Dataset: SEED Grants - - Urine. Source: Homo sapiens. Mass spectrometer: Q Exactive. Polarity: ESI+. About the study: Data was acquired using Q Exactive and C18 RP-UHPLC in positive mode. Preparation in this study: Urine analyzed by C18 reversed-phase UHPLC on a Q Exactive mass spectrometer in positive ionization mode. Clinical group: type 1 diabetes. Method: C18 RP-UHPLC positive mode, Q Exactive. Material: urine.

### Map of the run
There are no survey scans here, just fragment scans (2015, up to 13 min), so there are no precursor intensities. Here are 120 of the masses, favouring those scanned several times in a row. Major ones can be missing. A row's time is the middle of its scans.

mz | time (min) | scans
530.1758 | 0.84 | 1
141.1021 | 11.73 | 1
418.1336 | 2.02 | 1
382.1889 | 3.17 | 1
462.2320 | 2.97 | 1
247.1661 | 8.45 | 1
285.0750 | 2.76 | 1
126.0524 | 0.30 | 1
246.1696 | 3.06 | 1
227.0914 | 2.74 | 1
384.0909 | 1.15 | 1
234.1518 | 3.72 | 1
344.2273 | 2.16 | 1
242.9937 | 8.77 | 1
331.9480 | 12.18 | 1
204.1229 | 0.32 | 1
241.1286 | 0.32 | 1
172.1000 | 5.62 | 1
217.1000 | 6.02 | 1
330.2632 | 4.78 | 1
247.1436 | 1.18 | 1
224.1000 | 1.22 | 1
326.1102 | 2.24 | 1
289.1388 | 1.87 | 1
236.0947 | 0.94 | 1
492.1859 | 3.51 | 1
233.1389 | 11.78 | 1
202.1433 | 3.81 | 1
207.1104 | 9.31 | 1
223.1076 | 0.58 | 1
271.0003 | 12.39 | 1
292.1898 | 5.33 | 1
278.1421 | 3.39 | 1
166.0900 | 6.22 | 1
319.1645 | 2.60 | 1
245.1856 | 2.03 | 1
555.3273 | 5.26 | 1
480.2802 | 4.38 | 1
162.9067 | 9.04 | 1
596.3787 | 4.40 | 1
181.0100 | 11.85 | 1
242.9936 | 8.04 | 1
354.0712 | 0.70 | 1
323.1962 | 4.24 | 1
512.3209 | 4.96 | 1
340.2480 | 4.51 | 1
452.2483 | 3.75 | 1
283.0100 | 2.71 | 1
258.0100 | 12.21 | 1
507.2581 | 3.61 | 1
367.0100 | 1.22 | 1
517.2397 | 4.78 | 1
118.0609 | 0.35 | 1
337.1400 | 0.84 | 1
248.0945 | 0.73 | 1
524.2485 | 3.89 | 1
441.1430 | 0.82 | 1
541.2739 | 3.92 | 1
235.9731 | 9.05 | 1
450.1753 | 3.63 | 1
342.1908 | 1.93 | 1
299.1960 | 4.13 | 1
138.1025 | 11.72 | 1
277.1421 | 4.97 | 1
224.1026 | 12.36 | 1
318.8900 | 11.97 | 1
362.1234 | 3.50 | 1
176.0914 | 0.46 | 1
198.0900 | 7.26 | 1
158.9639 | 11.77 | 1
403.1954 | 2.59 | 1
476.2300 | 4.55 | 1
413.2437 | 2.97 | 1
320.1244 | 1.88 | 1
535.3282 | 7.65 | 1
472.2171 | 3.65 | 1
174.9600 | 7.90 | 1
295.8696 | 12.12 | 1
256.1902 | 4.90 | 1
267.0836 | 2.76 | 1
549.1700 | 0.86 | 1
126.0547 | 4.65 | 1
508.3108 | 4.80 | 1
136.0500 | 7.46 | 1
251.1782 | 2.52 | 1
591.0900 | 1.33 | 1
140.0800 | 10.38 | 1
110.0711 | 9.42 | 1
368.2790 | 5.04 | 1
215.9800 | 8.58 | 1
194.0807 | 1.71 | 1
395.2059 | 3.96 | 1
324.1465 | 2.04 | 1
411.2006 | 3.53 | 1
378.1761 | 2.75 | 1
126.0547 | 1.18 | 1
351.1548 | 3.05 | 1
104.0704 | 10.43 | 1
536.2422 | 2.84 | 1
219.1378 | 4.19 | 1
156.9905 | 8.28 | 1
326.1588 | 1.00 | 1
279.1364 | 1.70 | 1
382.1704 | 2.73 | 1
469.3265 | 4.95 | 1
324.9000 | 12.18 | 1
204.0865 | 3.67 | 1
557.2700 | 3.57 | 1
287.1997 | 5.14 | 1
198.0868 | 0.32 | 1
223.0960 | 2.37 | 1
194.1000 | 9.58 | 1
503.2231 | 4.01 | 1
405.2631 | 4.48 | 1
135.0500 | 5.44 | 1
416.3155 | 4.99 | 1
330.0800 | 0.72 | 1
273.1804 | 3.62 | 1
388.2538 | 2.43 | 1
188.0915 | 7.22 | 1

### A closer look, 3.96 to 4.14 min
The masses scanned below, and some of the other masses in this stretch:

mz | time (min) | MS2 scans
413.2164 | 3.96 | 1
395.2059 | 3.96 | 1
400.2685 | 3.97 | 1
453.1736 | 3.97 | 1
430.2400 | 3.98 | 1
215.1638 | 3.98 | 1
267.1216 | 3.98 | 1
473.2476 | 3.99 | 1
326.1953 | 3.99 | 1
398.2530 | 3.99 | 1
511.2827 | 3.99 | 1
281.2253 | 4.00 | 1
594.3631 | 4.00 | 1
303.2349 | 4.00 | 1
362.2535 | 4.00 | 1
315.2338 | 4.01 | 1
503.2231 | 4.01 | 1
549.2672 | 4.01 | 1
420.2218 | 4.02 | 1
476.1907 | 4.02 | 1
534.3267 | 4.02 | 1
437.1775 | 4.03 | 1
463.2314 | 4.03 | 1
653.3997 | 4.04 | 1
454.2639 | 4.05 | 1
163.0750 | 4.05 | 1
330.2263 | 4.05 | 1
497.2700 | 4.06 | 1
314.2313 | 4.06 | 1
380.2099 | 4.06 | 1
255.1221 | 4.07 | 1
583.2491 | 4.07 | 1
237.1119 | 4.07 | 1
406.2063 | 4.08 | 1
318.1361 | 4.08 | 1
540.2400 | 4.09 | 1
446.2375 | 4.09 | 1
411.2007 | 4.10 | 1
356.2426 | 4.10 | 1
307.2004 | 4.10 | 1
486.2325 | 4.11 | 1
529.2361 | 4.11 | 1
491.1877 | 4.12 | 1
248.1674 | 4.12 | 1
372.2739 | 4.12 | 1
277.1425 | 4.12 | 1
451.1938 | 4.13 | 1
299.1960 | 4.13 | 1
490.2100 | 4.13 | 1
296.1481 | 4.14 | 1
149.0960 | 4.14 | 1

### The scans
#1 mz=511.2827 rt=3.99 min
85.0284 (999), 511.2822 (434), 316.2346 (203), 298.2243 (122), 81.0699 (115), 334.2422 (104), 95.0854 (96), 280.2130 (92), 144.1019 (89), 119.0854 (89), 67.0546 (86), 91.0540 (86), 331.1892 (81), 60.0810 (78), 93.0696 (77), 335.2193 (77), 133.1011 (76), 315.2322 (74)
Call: Ranked ion formulas (unconfirmed): C26H43N2O6S+, score 0.36. By mass alone: 144.1019 C7H14NO2+, 133.1011 C10H13+, 119.0854 C9H11+, 95.0854 C7H11+, 93.0696 C7H9+, 91.0540 C7H7+, 85.0284 C4H5O2+, 81.0699 C6H9+, 67.0546 C5H7+, 60.0810 C3H10N+. Possible markers: 85.0284 (the acylcarnitine marker).

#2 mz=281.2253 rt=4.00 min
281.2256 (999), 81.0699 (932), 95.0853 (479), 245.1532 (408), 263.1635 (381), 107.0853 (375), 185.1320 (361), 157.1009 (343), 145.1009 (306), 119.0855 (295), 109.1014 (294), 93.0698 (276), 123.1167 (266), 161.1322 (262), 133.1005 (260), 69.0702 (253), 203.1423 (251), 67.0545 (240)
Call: Best ion formula, uncertain: C21H29+.
Annotated peaks:
  67.0545 C5H7+
  69.0702 C5H9+
  81.0699 C6H9+
  93.0698 C7H9+
  95.0853 C7H11+
  107.0853 C8H11+
  109.1014 C8H13+
  119.0855 C9H11+
  123.1167 C9H15+
  133.1005 C10H13+
  145.1009 C11H13+
  157.1009 C12H13+
  161.1322 C12H17+
  185.1320 C14H17+ (C7H12 lost)
  281.2256 C21H29+ precursor

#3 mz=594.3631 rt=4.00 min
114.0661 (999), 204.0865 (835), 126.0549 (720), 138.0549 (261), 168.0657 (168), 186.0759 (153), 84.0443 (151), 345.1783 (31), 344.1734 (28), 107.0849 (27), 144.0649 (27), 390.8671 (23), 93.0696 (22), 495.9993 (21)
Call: The ion is C32H52NO9+. Class: Steroids and steroid derivatives.
Annotated peaks:
  84.0443 C4H6NO+
  126.0549 C6H8NO2+
  138.0549 C7H8NO2+
  168.0657 C8H10NO3+
  186.0759 C8H12NO4+
  204.0865 C8H14NO5+

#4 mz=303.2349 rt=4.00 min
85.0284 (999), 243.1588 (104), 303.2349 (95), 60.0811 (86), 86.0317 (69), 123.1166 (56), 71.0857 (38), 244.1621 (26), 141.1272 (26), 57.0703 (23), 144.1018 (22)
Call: Ranked ion formulas (unconfirmed): C17H35O2S+, score 0.46. By mass alone: 85.0284 C4H5O2+, 60.0811 C3H10N+. Possible markers: 85.0284 (the acylcarnitine marker).

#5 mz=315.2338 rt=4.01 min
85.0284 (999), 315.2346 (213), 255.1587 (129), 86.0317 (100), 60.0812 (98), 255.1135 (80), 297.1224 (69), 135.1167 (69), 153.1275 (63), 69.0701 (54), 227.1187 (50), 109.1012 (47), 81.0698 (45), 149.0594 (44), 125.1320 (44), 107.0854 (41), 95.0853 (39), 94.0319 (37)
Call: Ranked ion formulas (unconfirmed): C18H35O2S+, score 0.54. Assuming C18H35O2S+: fragment formulas: 153.1275 C10H17O+, 135.1167 C10H15+, 125.1320 C9H17+, 109.1012 C8H13+, 107.0854 C8H11+, 85.0284 C4H5O2+, 81.0698 C6H9+, 69.0701 C5H9+.

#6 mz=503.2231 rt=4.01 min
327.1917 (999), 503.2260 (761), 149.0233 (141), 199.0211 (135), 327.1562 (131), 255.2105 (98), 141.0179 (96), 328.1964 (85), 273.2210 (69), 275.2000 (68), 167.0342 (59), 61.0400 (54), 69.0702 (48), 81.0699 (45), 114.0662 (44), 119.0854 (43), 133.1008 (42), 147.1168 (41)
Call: C25H36NaO9+; most likely C25H36O9 as [M+Na]+. No structure assigned.
Annotated peaks:
  69.0702 C5H9+
  81.0699 C6H9+
  119.0854 C9H11+
  133.1008 C10H13+
  141.0179 C6H5O4+
  147.1168 C11H15+
  149.0233 C8H5O3+
  167.0342 C8H7O4+
  199.0211 C6H8NaO6+
  255.2105 C19H27+
  273.2210 C19H29O+
  275.2000 C18H27O2+
  327.1562 C18H24NaO4+
  327.1917 C19H28NaO3+
  503.2260 C25H36NaO9+ precursor

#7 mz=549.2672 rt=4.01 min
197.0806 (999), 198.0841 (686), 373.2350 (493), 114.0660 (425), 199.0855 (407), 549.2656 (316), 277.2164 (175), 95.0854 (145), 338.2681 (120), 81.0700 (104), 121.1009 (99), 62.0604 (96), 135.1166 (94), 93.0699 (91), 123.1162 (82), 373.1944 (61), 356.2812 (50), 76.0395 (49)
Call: C27H42NaO10+; most likely C27H42O10 as [M+Na]+. No structure assigned. This scan alone may not settle the call.
Annotated peaks:
  81.0700 C6H9+
  93.0699 C7H9+
  95.0854 C7H11+
  121.1009 C9H13+
  123.1162 C9H15+
  135.1166 C10H15+
  197.0806 C10H13O4+
  277.2164 C18H29O2+
  373.2350 C21H34NaO4+
  549.2656 C27H42NaO10+ precursor

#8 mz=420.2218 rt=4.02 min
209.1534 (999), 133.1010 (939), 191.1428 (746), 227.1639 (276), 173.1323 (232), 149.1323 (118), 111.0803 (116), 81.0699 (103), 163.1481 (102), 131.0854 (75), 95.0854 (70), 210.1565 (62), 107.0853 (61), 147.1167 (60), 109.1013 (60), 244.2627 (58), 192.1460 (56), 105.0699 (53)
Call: C19H34NO9+; most likely C19H30O9 as [M+NH4]+. No structure assigned.
Annotated peaks:
  81.0699 C6H9+
  95.0854 C7H11+
  105.0699 C8H9+
  107.0853 C8H11+
  109.1013 C8H13+
  111.0803 C7H11O+
  131.0854 C10H11+
  133.1010 C10H13+
  147.1167 C11H15+
  149.1323 C11H17+
  163.1481 C12H19+
  173.1323 C13H17+
  191.1428 C13H19O+
  209.1534 C13H21O2+
  227.1639 C13H23O3+

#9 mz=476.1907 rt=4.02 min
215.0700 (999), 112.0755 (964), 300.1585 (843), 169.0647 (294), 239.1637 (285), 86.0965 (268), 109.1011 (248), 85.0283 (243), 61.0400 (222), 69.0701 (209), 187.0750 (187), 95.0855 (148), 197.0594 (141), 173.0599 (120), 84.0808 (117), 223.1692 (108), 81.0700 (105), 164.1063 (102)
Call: C24H30NO9+; most likely C24H29NO9 as [M+H]+. No structure assigned.
Annotated peaks:
  69.0701 C5H9+
  81.0700 C6H9+
  84.0808 C5H10N+
  85.0283 C4H5O2+
  86.0965 C5H12N+
  95.0855 C7H11+
  109.1011 C8H13+
  112.0755 C6H10NO+
  164.1063 C10H14NO+
  169.0647 C12H9O+
  173.0599 C11H9O2+
  187.0750 C12H11O2+
  197.0594 C13H9O2+
  215.0700 C13H11O3+
  223.1692 C14H23O2+
  239.1637 C14H23O3+
  300.1585 C18H22NO3+

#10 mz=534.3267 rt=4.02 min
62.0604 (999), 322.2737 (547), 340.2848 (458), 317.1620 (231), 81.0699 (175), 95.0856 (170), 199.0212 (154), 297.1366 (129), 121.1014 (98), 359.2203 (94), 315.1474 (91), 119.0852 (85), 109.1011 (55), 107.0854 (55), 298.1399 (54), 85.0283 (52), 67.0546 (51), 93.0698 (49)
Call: C26H48NO10+; most likely C26H47NO10 as [M+H]+. No structure assigned.
Annotated peaks:
  62.0604 C2H8NO+
  67.0546 C5H7+
  81.0699 C6H9+
  85.0283 C4H5O2+
  93.0698 C7H9+
  95.0856 C7H11+
  107.0854 C8H11+
  109.1011 C8H13+
  119.0852 C9H11+
  121.1014 C9H13+
  322.2737 C20H36NO2+
  340.2848 C20H38NO3+

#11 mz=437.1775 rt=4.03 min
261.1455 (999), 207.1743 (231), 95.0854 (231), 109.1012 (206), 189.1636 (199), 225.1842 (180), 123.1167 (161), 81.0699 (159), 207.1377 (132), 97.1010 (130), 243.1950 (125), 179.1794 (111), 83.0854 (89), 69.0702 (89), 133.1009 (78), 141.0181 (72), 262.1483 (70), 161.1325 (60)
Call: C20H30NaO9+; most likely C20H30O9 as [M+Na]+. No structure assigned.
Annotated peaks:
  69.0702 C5H9+
  81.0699 C6H9+
  83.0854 C6H11+
  95.0854 C7H11+
  97.1010 C7H13+
  109.1012 C8H13+
  123.1167 C9H15+
  133.1009 C10H13+
  141.0181 C6H5O4+
  161.1325 C12H17+
  179.1794 C13H23+
  189.1636 C14H21+
  207.1377 C13H19O2+
  207.1743 C14H23O+
  225.1842 C14H25O2+
  243.1950 C14H27O3+
  261.1455 C14H22NaO3+

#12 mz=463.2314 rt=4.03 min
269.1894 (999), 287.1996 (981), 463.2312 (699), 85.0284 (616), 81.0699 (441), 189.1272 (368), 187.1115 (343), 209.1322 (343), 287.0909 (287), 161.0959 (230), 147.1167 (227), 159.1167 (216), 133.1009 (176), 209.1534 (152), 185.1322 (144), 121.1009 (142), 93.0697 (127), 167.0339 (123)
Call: C25H35O8+; most likely C25H34O8 as [M+H]+. No structure assigned.
Annotated peaks:
  81.0699 C6H9+
  85.0284 C4H5O2+
  93.0697 C7H9+
  121.1009 C9H13+
  133.1009 C10H13+
  147.1167 C11H15+
  159.1167 C12H15+
  161.0959 C11H13O+
  167.0339 C8H7O4+
  185.1322 C14H17+
  187.1115 C13H15O+
  189.1272 C13H17O+
  209.1322 C16H17+
  209.1534 C13H21O2+
  269.1894 C19H25O+
  287.0909 C16H15O5+
  287.1996 C19H27O2+
  463.2312 C25H35O8+ precursor
Possible structures for C25H34O8 [M+H]+ (probability):
  6-dehydrotestosterone 17-glucosiduronic acid, CC12CCC(=O)C=C1C=CC1C2CCC2(C)C(OC3OC(C(=O)O)C(O)C(O)C3O)CCC12 (7%)
  CC12CCC3C(CC=C4C=C(OC5OC(C(=O)O)C(O)C(O)C5O)CCC43C)C1CCC2=O (5%)
  other (88%)

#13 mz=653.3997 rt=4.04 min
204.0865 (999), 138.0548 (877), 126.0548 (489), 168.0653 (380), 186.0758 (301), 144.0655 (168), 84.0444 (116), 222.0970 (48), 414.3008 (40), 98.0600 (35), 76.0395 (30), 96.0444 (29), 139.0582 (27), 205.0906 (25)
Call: [M+H]+ of C34H56N2O10; a weak lead is CC(=O)NC1C(OC2CCC3(C)C(C2)CC(O)C2C3CCC3(C)C(C(C)CCC(=O)NCC(=O)O)CCC23)OC(CO)C(O)C1O or something close to it. Class: Steroids and steroid derivatives.
Annotated peaks:
  84.0444 C4H6NO+
  126.0548 C6H8NO2+
  138.0548 C7H8NO2+
  144.0655 C6H10NO3+
  168.0653 C8H10NO3+
  186.0758 C8H12NO4+
  204.0865 C8H14NO5+
  222.0970 C8H16NO6+
  414.3008 C26H40NO3+

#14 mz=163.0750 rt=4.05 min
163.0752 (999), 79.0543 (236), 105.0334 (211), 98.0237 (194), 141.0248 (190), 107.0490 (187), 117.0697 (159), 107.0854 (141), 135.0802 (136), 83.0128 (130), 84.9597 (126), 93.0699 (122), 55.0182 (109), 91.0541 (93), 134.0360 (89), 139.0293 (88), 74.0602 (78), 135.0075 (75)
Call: Precursor loses CO to 135.0802, CH2O2 to 117.0697. By mass alone: 135.0802 C9H11O+, 117.0697 C9H9+, 107.0854 C8H11+, 107.0490 C7H7O+, 93.0699 C7H9+, 91.0541 C7H7+, 83.0128 C4H3O2+, 79.0543 C6H7+, 55.0182 C3H3O+. Possible markers: 91.0541 (benzyl or tropylium).

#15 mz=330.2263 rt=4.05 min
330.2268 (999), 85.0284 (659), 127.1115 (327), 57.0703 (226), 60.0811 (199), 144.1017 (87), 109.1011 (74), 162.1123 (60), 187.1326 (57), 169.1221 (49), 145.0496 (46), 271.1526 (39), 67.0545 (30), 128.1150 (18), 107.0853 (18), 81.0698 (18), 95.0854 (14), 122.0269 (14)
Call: Fragments are those of a acylcarnitine. Mass fits CAR 10:1;O, C17H31NO5, as [M+H]+. The places of the oxygens and of any double bond are not determined.
Annotated peaks:
  57.0703 C4H9+
  60.0811 C3H10N+
  67.0545 C5H7+
  85.0284 C4H5O2+
  109.1011 C8H13+
  127.1115 C8H15O+
  144.1017 C7H14NO2+
  145.0496 C6H9O4+
  162.1123 C7H16NO3+
  169.1221 C10H17O2+
  187.1326 C10H19O3+
  271.1526 C14H23O5+ (C3H9N lost)
  330.2268 C17H32NO5+ precursor

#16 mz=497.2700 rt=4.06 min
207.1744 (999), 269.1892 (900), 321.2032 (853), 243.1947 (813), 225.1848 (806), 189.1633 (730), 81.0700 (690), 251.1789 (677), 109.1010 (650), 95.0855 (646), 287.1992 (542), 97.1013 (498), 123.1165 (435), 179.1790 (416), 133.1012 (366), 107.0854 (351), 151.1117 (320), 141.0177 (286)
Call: By mass alone: 151.1117 C10H15O+, 133.1012 C10H13+, 123.1165 C9H15+, 109.1010 C8H13+, 107.0854 C8H11+, 97.1013 C7H13+, 95.0855 C7H11+, 81.0700 C6H9+.

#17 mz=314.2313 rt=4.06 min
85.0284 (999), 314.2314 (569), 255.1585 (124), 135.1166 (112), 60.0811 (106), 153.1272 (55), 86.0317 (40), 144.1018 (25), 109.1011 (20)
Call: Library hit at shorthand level: CAR 10:1 | C17H32NO4 | [M]+.
Annotated peaks:
  60.0811 C3H10N+
  85.0284 C4H5O2+
  135.1166 C10H15+
  153.1272 C10H17O+
  255.1585 C14H23O4+ (C3H9N lost)
  314.2314 C17H32NO4+ precursor

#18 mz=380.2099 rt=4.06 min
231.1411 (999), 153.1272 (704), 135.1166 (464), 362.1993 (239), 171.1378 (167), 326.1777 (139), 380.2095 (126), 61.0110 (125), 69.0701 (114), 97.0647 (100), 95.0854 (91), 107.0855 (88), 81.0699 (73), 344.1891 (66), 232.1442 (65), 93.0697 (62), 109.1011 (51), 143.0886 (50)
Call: Best ion formula, uncertain: C17H34NO6S+.
Annotated peaks:
  61.0110 C2H5S+
  69.0701 C5H9+
  81.0699 C6H9+
  93.0697 C7H9+
  95.0854 C7H11+
  97.0647 C6H9O+
  107.0855 C8H11+
  109.1011 C8H13+
  135.1166 C10H15+
  143.0886 C8H15S+
  153.1272 C10H17O+
  171.1378 C10H19O2+
  231.1411 C12H23O2S+
  326.1777 C17H28NO3S+ (3 H2O lost)
  344.1891 C17H30NO4S+ (2 H2O lost)
  362.1993 C17H32NO5S+ (H2O lost)
  380.2095 C17H34NO6S+ precursor

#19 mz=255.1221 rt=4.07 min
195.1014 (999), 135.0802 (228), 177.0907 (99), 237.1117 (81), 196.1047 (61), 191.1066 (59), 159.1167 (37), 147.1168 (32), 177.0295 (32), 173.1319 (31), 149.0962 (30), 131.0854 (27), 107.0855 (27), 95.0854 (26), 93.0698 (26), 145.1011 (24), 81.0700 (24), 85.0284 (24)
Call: [M+H]+ of C13H18O5; a weak lead is 3,4-dimethyl-5-carboxyethyl-2-furanbutanoic acid, Cc1c(CCCC(=O)O)oc(CCC(=O)O)c1C or something close to it.
Annotated peaks:
  135.0802 C9H11O+
  177.0907 C11H13O2+ (C2H6O3 lost)
  191.1066 C12H15O2+ (CH2O2 + H2O lost)
  195.1014 C11H15O3+ (C2H4O2 lost)
  237.1117 C13H17O4+ (H2O lost)
Possible structures for C13H18O5 [M+H]+ (probability):
  3,4-dimethyl-5-carboxyethyl-2-furanbutanoic acid, Cc1c(CCCC(=O)O)oc(CCC(=O)O)c1C (33%)
  4-methyl-5-carboxyethyl-2-furanpentanoic acid, Cc1cc(CCCCC(=O)O)oc1CCC(=O)O (19%)
  other (48%)

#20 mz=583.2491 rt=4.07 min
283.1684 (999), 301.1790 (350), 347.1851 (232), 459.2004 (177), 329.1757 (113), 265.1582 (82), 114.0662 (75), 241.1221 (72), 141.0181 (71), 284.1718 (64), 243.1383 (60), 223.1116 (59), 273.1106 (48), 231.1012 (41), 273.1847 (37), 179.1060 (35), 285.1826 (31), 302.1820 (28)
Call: By mass alone: 141.0181 C6H5O4+, 114.0662 C4H8N3O+.

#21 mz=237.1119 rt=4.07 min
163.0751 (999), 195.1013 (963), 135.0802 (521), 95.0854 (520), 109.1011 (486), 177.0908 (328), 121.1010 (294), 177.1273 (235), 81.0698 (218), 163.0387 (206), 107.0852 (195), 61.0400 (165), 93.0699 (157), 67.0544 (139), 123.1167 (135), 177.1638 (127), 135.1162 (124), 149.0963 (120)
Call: Elutes with scan 19, and the two masses fit one molecule, C13H18O5, as [M+H]+ there and [M+H-H2O]+ here. So this ion is probably C13H17O4+.
Annotated peaks:
  67.0544 C5H7+
  81.0698 C6H9+
  93.0699 C7H9+
  95.0854 C7H11+
  107.0852 C8H11+
  109.1011 C8H13+
  121.1010 C9H13+
  123.1167 C9H15+
  135.0802 C9H11O+
  135.1162 C10H15+
  149.0963 C10H13O+ (C3H4O3 lost)
  163.0387 C9H7O3+ (C4H10O lost)
  163.0751 C10H11O2+ (C3H6O2 lost)
  177.0908 C11H13O2+ (C2H4O2 lost)
  195.1013 C11H15O3+ (C2H2O lost)

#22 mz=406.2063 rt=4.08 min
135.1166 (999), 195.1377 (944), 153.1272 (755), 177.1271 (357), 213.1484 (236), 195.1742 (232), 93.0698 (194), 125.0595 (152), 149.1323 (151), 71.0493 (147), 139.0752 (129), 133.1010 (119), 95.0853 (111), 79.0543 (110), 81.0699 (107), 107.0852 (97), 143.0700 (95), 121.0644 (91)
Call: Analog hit: 2-[2-[(Z)-pent-2-enyl]-3-[3,4,5-trihydroxy-6-(hydroxymethyl)oxan-2-yl]oxycyclopentyl]acetic acid | CCC=CCC1C(CC(=O)O)CCC1OC1OC(CO)C(O)C(O)C1O | [M+NH4]+ | delta +13.9793 | +O -H2. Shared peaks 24, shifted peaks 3. Formula C18H28O9, [M+NH4]+. The formula is firmer than the structure.
Annotated peaks:
  71.0493 C4H7O+
  79.0543 C6H7+
  81.0699 C6H9+
  93.0698 C7H9+
  95.0853 C7H11+
  107.0852 C8H11+
  121.0644 C8H9O+
  125.0595 C7H9O2+
  133.1010 C10H13+
  135.1166 C10H15+
  139.0752 C8H11O2+
  149.1323 C11H17+
  153.1272 C10H17O+
  177.1271 C12H17O+
  195.1377 C12H19O2+

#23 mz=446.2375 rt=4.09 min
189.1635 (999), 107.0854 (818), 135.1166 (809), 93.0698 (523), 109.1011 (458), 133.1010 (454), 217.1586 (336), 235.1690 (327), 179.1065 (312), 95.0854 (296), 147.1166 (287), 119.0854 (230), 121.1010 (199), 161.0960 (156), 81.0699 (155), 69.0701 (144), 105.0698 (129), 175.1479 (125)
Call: C21H36NO9+; most likely C21H32O9 as [M+NH4]+. No structure assigned. Class: Prenol lipids.
Annotated peaks:
  69.0701 C5H9+
  81.0699 C6H9+
  93.0698 C7H9+
  95.0854 C7H11+
  105.0698 C8H9+
  107.0854 C8H11+
  109.1011 C8H13+
  119.0854 C9H11+
  121.1010 C9H13+
  133.1010 C10H13+
  135.1166 C10H15+
  147.1166 C11H15+
  161.0960 C11H13O+
  175.1479 C13H19+
  179.1065 C11H15O2+
  189.1635 C14H21+
  217.1586 C15H21O+
  235.1690 C15H23O2+

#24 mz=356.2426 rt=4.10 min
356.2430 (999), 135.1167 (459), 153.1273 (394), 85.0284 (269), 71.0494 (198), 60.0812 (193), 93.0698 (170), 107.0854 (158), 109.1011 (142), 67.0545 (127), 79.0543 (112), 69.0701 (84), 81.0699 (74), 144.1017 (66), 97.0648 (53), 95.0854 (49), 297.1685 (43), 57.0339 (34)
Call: Lipid: CAR 12:2;O (C19H33NO5, [M+H]+).
Annotated peaks:
  57.0339 C3H5O+
  60.0812 C3H10N+
  67.0545 C5H7+
  69.0701 C5H9+
  71.0494 C4H7O+
  79.0543 C6H7+
  81.0699 C6H9+
  85.0284 C4H5O2+
  93.0698 C7H9+
  95.0854 C7H11+
  97.0648 C6H9O+
  107.0854 C8H11+
  109.1011 C8H13+
  135.1167 C10H15+
  144.1017 C7H14NO2+
  153.1273 C10H17O+
  297.1685 C16H25O5+ (C3H9N lost)
  356.2430 C19H34NO5+ precursor

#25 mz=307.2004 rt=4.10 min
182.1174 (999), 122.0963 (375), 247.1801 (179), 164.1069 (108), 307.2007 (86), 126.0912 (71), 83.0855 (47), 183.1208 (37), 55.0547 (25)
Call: Best ion formula, uncertain: C17H27N2O3+.
Annotated peaks:
  83.0855 C6H11+
  122.0963 C8H12N+
  126.0912 C7H12NO+
  164.1069 C10H14NO+
  182.1174 C10H16NO2+
  247.1801 C15H23N2O+ (C2H4O2 lost)
  307.2007 C17H27N2O3+ precursor

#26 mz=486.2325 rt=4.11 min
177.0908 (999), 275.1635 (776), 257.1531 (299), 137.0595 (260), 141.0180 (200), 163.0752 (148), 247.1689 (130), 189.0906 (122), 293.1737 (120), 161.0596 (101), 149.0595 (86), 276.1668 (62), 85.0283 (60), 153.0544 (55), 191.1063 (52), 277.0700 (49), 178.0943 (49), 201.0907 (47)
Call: C23H36NO10+; most likely C23H32O10 as [M+NH4]+. No structure assigned.
Annotated peaks:
  85.0283 C4H5O2+
  137.0595 C8H9O2+
  141.0180 C6H5O4+
  149.0595 C9H9O2+
  153.0544 C8H9O3+
  161.0596 C10H9O2+
  163.0752 C10H11O2+
  177.0908 C11H13O2+
  189.0906 C12H13O2+
  191.1063 C12H15O2+
  201.0907 C13H13O2+
  247.1689 C16H23O2+
  257.1531 C17H21O2+
  275.1635 C17H23O3+
  293.1737 C17H25O4+

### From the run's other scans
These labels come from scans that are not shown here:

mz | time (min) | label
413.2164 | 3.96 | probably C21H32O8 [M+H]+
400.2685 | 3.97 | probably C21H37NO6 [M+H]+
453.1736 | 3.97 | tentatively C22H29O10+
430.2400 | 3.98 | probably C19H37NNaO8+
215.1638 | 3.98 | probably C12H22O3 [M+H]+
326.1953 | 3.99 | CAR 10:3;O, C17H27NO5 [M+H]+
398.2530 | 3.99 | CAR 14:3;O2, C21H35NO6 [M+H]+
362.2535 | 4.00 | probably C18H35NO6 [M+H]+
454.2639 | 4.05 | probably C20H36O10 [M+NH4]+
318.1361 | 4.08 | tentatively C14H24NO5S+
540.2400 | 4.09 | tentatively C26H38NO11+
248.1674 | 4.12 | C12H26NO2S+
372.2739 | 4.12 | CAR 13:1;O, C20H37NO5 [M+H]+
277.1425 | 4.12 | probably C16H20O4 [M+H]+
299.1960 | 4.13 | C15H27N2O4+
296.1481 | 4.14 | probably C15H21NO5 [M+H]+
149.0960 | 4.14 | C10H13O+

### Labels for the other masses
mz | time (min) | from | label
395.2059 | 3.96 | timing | probably [M+H-H2O]+ of the molecule that gives 413.2164 (C21H32O8)
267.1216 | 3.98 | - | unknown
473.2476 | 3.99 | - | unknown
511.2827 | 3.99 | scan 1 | unknown
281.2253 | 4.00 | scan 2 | tentatively C21H29+
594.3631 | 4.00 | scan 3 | C32H52NO9+
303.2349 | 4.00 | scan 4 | unknown
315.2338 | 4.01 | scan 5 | unknown
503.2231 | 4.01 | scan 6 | probably C25H36O9 [M+Na]+
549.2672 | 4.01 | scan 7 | probably C27H42O10 [M+Na]+
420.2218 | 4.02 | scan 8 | probably C19H30O9 [M+NH4]+
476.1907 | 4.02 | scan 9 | probably C24H29NO9 [M+H]+
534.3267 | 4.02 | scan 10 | probably C26H47NO10 [M+H]+
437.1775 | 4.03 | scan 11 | probably C20H30O9 [M+Na]+
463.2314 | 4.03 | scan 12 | probably C25H34O8 [M+H]+
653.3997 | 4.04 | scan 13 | tentatively CC(=O)NC1C(OC2CCC3(C)C(C2)CC(O)C2C3CCC3(C)C(C(C)CCC(=O)NCC(=O)O)CCC23)OC(CO)C(O)C1O or an isomer, C34H56N2O10 [M+H]+
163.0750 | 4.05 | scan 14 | unknown
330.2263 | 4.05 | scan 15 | CAR 10:1;O, C17H31NO5 [M+H]+
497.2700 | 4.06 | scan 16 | unknown
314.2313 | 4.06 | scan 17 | putatively CAR 10:1, C17H32NO4 [M]+
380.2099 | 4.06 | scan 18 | tentatively C17H34NO6S+
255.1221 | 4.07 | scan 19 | tentatively 3,4-dimethyl-5-carboxyethyl-2-furanbutanoic acid or an isomer, C13H18O5 [M+H]+
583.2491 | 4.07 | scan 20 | unknown
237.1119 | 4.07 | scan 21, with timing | probably [M+H-H2O]+ of the molecule that gives 255.1221 (C13H18O5)
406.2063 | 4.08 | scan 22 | probably C18H28O9 [M+NH4]+
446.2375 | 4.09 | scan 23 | probably C21H32O9 [M+NH4]+
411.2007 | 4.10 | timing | probably [M+H-H2O]+ of the molecule that gives 446.2375 (C21H32O9)
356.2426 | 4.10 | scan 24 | CAR 12:2;O, C19H33NO5 [M+H]+
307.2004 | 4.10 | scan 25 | tentatively C17H27N2O3+
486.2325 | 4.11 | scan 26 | probably C23H32O10 [M+NH4]+
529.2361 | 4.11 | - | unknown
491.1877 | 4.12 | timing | probably [M+Na]+ of the molecule that gives 486.2325 (C23H32O10)
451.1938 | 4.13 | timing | probably [M+Na]+ of the molecule that gives 446.2375 (C21H32O9)
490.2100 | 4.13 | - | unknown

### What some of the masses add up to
- At 3.96 min, 2 masses probably come from one molecule, C21H32O8: 413.2164 [M+H]+ and 395.2059 [M+H-H2O]+.
- At 4.07 min, 2 masses probably come from one molecule, tentatively 3,4-dimethyl-5-carboxyethyl-2-furanbutanoic acid or an isomer (C13H18O5): 255.1221 [M+H]+ and 237.1119 [M+H-H2O]+.
- At 4.09 min, 3 masses probably come from one molecule, C21H32O9: 446.2375 [M+NH4]+, 451.1938 [M+Na]+ and 411.2007 [M+H-H2O]+.
- At 4.11 min, 2 masses probably come from one molecule, C23H32O10: 486.2325 [M+NH4]+ and 491.1877 [M+Na]+.